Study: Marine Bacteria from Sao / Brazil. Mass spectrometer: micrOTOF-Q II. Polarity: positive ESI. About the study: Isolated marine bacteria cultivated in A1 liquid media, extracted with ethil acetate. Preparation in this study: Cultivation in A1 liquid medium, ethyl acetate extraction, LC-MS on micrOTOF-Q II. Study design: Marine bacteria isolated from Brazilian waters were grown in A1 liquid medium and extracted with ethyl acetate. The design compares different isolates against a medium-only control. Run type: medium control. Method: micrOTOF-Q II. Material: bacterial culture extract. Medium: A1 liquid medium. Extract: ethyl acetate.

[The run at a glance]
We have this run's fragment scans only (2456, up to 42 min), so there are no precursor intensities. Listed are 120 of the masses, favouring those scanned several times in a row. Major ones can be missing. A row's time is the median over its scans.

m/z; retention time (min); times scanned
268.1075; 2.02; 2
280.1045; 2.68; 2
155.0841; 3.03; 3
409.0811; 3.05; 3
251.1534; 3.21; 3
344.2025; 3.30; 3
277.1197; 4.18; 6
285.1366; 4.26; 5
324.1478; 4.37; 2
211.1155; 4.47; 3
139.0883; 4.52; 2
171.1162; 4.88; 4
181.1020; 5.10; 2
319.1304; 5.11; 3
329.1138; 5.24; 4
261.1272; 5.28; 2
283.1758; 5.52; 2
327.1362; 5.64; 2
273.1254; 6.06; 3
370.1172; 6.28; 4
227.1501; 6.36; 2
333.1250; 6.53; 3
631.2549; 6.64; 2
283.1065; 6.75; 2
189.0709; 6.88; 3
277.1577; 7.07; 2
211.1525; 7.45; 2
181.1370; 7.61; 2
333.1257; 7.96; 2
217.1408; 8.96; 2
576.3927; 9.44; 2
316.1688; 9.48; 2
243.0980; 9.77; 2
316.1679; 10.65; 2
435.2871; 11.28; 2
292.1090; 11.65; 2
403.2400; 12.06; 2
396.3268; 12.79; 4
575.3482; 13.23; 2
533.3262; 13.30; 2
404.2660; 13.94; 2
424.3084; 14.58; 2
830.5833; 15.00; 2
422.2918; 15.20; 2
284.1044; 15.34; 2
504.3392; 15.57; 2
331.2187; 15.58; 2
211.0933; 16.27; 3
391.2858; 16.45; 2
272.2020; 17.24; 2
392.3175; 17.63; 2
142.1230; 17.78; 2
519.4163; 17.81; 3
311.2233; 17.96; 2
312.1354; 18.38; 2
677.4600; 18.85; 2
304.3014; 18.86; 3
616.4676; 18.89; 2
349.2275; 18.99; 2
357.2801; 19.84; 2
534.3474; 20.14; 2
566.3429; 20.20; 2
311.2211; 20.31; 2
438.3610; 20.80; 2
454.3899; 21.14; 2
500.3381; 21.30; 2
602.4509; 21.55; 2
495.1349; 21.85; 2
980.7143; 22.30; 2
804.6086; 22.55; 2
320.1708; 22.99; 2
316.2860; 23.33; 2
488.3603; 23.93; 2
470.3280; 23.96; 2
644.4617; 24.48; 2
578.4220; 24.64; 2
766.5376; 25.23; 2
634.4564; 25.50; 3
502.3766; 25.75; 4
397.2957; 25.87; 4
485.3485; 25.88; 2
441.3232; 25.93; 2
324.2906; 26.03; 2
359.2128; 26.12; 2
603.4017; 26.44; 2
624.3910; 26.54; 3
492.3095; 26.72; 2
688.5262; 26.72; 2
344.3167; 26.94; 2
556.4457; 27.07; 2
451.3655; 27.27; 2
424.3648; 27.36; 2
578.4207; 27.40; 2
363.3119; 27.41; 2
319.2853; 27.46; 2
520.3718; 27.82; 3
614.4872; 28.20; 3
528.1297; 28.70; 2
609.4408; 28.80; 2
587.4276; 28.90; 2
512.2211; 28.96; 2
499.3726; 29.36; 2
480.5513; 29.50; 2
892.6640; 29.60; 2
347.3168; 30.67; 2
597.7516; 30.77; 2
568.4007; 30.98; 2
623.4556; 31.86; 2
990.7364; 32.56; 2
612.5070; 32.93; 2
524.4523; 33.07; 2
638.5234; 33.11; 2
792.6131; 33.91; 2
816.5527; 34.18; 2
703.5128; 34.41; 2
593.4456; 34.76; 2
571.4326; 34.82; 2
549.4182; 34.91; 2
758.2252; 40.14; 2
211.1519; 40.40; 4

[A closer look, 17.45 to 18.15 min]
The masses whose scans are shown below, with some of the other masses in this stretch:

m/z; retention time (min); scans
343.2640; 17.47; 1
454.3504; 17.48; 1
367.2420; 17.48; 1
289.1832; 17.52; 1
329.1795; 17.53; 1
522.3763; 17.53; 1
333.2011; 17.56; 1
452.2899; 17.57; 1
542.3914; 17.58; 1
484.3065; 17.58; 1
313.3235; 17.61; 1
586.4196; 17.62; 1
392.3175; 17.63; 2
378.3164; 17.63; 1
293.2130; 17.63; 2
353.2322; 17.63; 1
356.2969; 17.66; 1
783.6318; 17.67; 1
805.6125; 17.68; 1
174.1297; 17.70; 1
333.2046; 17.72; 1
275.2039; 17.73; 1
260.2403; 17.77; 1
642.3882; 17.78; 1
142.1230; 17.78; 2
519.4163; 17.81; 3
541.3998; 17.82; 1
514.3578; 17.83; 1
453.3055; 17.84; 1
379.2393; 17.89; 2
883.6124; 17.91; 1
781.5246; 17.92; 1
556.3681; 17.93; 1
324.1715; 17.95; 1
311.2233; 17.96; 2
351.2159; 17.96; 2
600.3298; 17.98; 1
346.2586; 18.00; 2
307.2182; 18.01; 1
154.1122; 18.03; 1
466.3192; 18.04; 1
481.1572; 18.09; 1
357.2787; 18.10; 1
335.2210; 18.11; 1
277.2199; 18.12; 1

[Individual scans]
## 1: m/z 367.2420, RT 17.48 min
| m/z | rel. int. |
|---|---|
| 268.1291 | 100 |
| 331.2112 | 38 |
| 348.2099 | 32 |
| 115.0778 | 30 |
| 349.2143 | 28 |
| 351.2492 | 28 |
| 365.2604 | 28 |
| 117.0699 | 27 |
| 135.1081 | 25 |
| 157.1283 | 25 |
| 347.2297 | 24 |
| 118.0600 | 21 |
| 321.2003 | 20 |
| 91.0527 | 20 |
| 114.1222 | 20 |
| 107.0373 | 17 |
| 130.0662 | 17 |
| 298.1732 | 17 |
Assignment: Precursor loses HF to 347.2297. Low-mass fragments fit 117.0699 C9H9+.

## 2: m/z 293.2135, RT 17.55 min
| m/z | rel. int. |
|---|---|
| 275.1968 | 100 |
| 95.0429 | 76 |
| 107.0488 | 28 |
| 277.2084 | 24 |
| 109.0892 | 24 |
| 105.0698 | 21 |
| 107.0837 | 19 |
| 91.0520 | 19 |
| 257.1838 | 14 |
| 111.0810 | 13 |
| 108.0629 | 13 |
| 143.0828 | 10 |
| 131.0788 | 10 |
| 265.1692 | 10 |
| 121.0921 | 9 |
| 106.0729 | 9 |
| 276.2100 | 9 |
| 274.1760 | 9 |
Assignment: Low-mass fragments fit 111.0810 C7H11O+, 105.0698 C8H9+.

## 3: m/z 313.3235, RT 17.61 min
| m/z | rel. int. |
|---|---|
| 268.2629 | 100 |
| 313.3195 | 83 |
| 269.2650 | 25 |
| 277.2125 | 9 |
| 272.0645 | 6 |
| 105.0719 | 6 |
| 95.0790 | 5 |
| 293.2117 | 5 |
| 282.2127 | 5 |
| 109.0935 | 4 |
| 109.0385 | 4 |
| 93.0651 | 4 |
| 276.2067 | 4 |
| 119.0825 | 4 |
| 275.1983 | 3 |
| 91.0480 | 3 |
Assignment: Likely formula C19H40N2O ([M+H]+, ion C19H41N2O+). Confidence 0.81.
Peak formulas, by exact mass: 268.2629 C17H34NO+ (C2H7N lost); 313.3195 C19H41N2O+ precursor

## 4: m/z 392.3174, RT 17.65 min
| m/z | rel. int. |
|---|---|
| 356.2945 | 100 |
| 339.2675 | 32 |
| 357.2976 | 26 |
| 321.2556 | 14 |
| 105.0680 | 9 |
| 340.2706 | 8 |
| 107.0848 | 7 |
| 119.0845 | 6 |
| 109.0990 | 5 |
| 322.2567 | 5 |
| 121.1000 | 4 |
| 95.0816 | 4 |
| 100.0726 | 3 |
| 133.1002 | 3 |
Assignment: Likely formula C24H41NO3 ([M+H]+, ion C24H42NO3+). Confidence 0.98. Likely class: Steroids and steroid derivatives.
Peak formulas, by exact mass: 105.0680 C8H9+; 107.0848 C8H11+; 119.0845 C9H11+; 321.2556 C24H33+; 339.2675 C24H35O+ (2 H2O + NH3 lost); 356.2945 C24H38NO+ (2 H2O lost)
Ranked candidates for C24H41NO3 [M+H]+: CC(CCC(N)=O)C1CCC2C3CCC4CC(O)CCC4(C)C3CC(O)C12C: 0.24; CC(CCC(N)=O)C1CCC2C3C(O)CC4CC(O)CCC4(C)C3CCC12C: 0.11; CC(CCC(N)=O)C1CCC2C3CC(O)C4CC(O)CCC4(C)C3CCC12C (in silico): 0.04; none of these: 0.61

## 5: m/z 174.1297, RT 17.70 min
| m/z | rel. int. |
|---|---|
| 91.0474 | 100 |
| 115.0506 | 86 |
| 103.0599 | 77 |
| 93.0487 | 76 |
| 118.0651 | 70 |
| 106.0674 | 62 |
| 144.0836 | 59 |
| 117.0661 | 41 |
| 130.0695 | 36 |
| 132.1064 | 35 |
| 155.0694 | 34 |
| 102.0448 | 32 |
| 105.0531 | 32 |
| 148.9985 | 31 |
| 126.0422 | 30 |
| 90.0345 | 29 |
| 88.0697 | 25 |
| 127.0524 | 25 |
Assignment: Precursor loses C4H8 to 118.0651.

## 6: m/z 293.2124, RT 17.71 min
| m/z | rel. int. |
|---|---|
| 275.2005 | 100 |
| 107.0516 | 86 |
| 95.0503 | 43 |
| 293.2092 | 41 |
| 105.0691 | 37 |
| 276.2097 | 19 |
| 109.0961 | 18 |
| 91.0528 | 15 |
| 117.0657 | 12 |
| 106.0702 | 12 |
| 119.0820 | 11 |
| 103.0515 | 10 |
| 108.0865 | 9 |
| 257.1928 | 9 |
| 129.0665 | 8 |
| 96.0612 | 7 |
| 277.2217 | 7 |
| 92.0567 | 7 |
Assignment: Tentative composition C18H29O3+.

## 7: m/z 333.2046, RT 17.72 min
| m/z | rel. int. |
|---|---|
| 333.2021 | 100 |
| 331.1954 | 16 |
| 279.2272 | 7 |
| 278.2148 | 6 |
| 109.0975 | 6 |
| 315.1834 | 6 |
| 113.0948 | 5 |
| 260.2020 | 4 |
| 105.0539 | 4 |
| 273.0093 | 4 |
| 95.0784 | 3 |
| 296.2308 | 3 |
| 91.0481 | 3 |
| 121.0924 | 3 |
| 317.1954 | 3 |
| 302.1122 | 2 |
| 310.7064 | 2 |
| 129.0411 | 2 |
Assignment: Low-mass fragments fit 105.0539 C4H9O3+.

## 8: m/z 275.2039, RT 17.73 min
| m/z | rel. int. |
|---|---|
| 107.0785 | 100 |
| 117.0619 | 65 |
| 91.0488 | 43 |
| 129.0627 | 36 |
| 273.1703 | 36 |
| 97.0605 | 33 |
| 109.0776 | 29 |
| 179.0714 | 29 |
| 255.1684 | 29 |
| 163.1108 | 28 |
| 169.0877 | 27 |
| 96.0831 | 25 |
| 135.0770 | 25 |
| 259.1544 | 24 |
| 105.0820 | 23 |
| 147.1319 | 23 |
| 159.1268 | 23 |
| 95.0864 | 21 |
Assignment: Tentative composition C18H27O2+. This ion alone may not settle the call. Much of the strong signal is not assigned to this ion.

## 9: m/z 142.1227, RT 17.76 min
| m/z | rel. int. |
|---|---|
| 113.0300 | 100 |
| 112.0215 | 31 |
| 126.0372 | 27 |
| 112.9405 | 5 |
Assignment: Tentative composition C8H16NO+. Much of the strong signal is not assigned to this ion.

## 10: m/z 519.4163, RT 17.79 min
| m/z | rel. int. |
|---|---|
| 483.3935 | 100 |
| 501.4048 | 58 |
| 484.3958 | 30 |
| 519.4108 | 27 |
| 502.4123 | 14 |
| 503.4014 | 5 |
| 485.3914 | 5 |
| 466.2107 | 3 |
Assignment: Likely formula C31H54N2O4 ([M+H]+, ion C31H55N2O4+). Confidence 0.90. Likely class: Steroids and steroid derivatives. This scan alone may not settle the call.
Peak formulas, by exact mass: 483.3935 C31H51N2O2+ (2 H2O lost); 501.4048 C31H53N2O3+ (H2O lost); 519.4108 C31H55N2O4+ precursor
Ranked candidates for C31H54N2O4 [M+H]+: CC(=O)NCCCCCNC(=O)CCC(C)C1CCC2C3CCC4CC(O)CCC4(C)C3CC(O)C12C (in silico): 0.15; none of these: 0.85

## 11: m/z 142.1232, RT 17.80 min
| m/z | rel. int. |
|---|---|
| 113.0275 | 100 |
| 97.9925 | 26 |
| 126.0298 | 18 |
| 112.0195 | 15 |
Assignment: Ion formula C8H16NO+; adduct and structure open. Much of the strong signal is not assigned to this ion.

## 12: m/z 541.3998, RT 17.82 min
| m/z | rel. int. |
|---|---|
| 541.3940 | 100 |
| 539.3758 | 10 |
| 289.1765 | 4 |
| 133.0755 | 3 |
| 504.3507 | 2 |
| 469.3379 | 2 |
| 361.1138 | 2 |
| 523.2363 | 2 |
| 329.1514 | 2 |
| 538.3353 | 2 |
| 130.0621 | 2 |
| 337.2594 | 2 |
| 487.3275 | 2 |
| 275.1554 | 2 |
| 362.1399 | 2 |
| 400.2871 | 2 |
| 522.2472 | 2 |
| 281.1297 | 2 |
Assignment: Comes out with scan 10, and the two masses fit one molecule, C31H54N2O4, as [M+H]+ there and [M+Na]+ here. So this ion is probably C31H54N2NaO4+.

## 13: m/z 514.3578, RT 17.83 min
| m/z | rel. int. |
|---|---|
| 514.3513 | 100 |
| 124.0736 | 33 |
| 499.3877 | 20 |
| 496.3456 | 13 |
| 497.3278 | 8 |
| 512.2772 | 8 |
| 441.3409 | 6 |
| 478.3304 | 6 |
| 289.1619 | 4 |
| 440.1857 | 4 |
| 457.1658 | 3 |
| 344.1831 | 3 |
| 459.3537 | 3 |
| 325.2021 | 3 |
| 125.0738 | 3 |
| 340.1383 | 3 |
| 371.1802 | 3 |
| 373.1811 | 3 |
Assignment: Precursor loses NH3 to 497.3278, 2 H2O to 478.3304.

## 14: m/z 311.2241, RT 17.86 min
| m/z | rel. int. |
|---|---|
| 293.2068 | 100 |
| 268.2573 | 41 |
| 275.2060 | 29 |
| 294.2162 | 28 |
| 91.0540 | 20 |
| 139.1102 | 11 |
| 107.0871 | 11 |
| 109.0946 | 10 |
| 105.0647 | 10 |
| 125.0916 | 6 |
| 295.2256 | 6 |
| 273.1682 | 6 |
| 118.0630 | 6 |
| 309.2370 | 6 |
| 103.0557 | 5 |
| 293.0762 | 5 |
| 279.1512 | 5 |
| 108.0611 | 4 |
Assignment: Likely formula C18H30O4 ([M+H]+, ion C18H31O4+). Confidence 0.81.
Peak formulas, by exact mass: 91.0540 C7H7+; 139.1102 C9H15O+; 293.2068 C18H29O3+ (H2O lost)
Ranked candidates for C18H30O4 [M+H]+: Plymuthipyranone B, CCCCCCCCCC1CC(=O)C(=C(O)CCC)C(=O)O1: 0.10; none of these: 0.90

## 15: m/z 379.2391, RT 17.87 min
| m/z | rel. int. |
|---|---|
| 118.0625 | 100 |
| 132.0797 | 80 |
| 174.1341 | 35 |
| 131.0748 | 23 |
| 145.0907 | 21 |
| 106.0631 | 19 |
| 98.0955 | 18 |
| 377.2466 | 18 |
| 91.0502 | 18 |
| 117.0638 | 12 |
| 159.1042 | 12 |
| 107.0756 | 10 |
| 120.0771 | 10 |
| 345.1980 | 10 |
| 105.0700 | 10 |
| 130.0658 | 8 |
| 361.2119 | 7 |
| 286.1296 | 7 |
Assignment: Low-mass fragments fit 117.0638 C4H9N2O2+, 105.0700 C8H9+, 98.0955 C6H12N+.

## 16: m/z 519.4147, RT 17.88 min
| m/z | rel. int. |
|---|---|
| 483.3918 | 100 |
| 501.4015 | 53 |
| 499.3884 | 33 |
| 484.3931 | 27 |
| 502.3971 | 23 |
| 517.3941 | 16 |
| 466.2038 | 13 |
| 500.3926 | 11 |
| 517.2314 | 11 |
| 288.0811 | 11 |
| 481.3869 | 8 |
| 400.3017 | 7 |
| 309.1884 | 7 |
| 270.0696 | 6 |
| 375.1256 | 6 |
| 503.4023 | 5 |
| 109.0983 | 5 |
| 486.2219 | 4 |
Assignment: Likely formula C31H54N2O4 ([M+H]+, ion C31H55N2O4+). Confidence 0.85. Likely class: Steroids and steroid derivatives. This scan alone may not settle the call.
Peak formulas, by exact mass: 483.3918 C31H51N2O2+ (2 H2O lost); 501.4015 C31H53N2O3+ (H2O lost)
Ranked candidates for C31H54N2O4 [M+H]+: CC(=O)NCCCCCNC(=O)CCC(C)C1CCC2C3CCC4CC(O)CCC4(C)C3CC(O)C12C (in silico): 0.13; none of these: 0.87

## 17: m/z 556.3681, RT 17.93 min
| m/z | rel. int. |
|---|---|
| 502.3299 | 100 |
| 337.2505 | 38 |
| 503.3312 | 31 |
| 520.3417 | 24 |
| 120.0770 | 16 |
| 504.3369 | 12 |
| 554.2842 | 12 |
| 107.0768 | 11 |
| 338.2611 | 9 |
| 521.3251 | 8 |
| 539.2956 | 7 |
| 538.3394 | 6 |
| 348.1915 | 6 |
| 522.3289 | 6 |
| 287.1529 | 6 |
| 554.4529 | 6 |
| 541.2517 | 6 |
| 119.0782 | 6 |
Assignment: Likely formula C33H49NO6 ([M+H]+, ion C33H50NO6+). Confidence 0.78. Likely class: Steroids and steroid derivatives.
Peak formulas, by exact mass: 337.2505 C24H33O+; 502.3299 C33H44NO3+ (3 H2O lost); 520.3417 C33H46NO4+ (2 H2O lost); 521.3251 C33H45O5+ (H2O + NH3 lost)
Ranked candidates for C33H49NO6 [M+H]+: Phe-CA, CC(CCC(=O)NC(Cc1ccccc1)C(=O)O)C1CCC2C3C(O)CC4CC(O)CCC4(C)C3CC(O)C12C: 0.19; CCOC(=O)c1ccc(NC(=O)CCC(C)C2CCC3C4C(O)CC5CC(O)CCC5(C)C4CC(O)C23C)cc1: 0.11; CCOC(=O)c1cccc(NC(=O)CCC(C)C2CCC3C4C(O)CC5CC(O)CCC5(C)C4CC(O)C23C)c1: 0.06; COC(=O)C(NC(=O)CCC(C)C1CCC2C3C(O)CC4CC(O)CCC4(C)C3CC(O)C12C)c1ccccc1: 0.04; none of these: 0.60

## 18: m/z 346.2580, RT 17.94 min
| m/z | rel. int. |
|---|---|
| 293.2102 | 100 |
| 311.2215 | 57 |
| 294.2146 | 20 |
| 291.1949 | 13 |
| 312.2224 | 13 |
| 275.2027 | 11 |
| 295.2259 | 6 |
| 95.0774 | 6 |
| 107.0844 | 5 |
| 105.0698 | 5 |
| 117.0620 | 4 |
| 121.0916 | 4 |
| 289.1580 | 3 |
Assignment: Candidate ion formulas, none certain: C18H36NO5+, score 0.24.

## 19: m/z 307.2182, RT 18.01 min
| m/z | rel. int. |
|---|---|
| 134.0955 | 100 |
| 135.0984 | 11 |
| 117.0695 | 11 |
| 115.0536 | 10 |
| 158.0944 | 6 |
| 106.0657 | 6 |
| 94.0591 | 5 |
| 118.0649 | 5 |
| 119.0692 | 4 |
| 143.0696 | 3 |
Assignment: Likely formula C21H26N2 ([M+H]+, ion C21H27N2+). Confidence 0.93.
Peak formulas, by exact mass: 106.0657 C7H8N+; 115.0536 C9H7+; 117.0695 C9H9+; 118.0649 C8H8N+; 134.0955 C9H12N+; 158.0944 C11H12N+

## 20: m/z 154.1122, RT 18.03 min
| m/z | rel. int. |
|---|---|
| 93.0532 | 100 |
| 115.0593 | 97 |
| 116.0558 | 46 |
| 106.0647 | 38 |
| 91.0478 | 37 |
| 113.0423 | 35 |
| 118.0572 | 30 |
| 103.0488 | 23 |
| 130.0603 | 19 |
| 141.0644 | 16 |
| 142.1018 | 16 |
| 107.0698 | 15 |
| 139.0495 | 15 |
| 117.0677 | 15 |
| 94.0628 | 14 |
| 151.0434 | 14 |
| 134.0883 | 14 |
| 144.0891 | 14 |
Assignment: No annotation.

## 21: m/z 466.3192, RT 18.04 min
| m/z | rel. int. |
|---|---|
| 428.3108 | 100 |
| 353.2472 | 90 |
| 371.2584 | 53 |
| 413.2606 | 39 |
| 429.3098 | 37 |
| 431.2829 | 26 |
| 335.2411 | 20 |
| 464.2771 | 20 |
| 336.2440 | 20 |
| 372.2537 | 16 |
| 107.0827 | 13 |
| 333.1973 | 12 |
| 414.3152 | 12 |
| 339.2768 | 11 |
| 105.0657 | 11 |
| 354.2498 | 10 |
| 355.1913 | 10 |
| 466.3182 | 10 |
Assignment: Tentative composition C26H44NO6+.

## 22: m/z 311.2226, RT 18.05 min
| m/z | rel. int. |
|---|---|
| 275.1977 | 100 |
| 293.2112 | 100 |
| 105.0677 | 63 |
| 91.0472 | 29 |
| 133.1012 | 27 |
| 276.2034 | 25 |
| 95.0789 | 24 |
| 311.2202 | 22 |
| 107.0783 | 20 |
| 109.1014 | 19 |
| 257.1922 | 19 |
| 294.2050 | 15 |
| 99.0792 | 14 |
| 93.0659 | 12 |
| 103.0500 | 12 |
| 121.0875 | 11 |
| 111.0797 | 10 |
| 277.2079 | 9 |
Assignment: Likely formula C18H30O4 ([M+H]+, ion C18H31O4+). Confidence 0.81.
Peak formulas, by exact mass: 99.0792 C6H11O+; 109.1014 C8H13+; 111.0797 C7H11O+; 133.1012 C10H13+; 275.1977 C18H27O2+ (2 H2O lost); 293.2112 C18H29O3+ (H2O lost); 311.2202 C18H31O4+ precursor

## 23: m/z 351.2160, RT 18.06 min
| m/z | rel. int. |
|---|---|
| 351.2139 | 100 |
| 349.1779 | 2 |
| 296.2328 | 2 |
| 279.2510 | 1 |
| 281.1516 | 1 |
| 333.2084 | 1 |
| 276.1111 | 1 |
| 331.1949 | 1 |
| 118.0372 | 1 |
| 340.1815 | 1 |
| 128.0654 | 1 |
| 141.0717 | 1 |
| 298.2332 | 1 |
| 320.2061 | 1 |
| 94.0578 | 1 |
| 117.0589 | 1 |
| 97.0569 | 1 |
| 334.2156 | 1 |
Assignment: Ion formula C18H32NaO5+; adduct and structure open. This ion alone may not settle the call.

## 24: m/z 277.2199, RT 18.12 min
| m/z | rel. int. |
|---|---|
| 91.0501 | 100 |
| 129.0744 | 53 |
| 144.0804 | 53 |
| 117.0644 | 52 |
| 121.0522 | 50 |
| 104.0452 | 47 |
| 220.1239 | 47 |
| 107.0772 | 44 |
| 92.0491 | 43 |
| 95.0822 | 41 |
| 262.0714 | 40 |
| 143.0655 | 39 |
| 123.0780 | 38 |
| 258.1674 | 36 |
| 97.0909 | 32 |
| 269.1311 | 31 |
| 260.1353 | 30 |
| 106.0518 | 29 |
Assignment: Low-mass fragments fit 117.0644 C4H9N2O2+.

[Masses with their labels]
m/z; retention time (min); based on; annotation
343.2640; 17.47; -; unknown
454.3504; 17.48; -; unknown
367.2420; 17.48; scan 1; unknown
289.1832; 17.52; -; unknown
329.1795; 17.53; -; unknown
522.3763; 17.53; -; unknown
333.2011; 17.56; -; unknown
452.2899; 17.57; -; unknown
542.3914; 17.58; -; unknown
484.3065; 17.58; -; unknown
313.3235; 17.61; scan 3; probably C19H40N2O [M+H]+
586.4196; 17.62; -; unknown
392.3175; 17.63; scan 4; probably C24H41NO3 [M+H]+
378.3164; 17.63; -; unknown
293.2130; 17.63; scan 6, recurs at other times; tentatively C18H29O3+ (perhaps background, or a peak's tail)
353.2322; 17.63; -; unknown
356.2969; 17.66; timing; probably [M+H-2H2O]+ of the molecule that gives 392.3175 (C24H41NO3)
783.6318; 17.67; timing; probably [2M+H]+ of the molecule that gives 392.3175 (C24H41NO3)
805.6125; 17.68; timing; probably [2M+Na]+ of the molecule that gives 392.3175 (C24H41NO3)
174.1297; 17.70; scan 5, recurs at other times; unknown (perhaps background, or a peak's tail)
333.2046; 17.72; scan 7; unknown
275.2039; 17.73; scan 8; tentatively C18H27O2+ (the spectrum may be mixed)
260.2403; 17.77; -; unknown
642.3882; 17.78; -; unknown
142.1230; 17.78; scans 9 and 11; tentatively C8H16NO+ (the spectrum may be mixed)
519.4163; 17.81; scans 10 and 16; probably C31H54N2O4 [M+H]+
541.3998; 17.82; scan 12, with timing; probably [M+Na]+ of the molecule that gives 519.4163 (C31H54N2O4)
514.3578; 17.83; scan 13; unknown
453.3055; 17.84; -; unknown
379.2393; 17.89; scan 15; unknown
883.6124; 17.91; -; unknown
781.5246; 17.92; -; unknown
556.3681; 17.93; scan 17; probably C33H49NO6 [M+H]+
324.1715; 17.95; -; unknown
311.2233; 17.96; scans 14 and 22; probably C18H30O4 [M+H]+
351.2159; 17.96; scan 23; probably C18H32NaO5+
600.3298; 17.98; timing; probably [M+2Na-H]+ of the molecule that gives 556.3681 (C33H49NO6)
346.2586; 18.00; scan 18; unknown
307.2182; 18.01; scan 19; probably C21H26N2 [M+H]+
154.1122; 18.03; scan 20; unknown
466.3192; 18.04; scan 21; tentatively C26H44NO6+
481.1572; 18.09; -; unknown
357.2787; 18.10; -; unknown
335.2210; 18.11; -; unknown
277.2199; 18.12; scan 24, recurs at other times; unknown (perhaps background, or a peak's tail)

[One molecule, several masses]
- At 17.63 min, 4 masses probably come from one molecule, C24H41NO3: 392.3175 [M+H]+, 356.2969 [M+H-2H2O]+, 783.6318 [2M+H]+ and 805.6125 [2M+Na]+.
- At 17.81 min, 2 masses probably come from one molecule, C31H54N2O4: 519.4163 [M+H]+ and 541.3998 [M+Na]+.
- At 17.93 min, 2 masses probably come from one molecule, C33H49NO6: 556.3681 [M+H]+ and 600.3298 [M+2Na-H]+.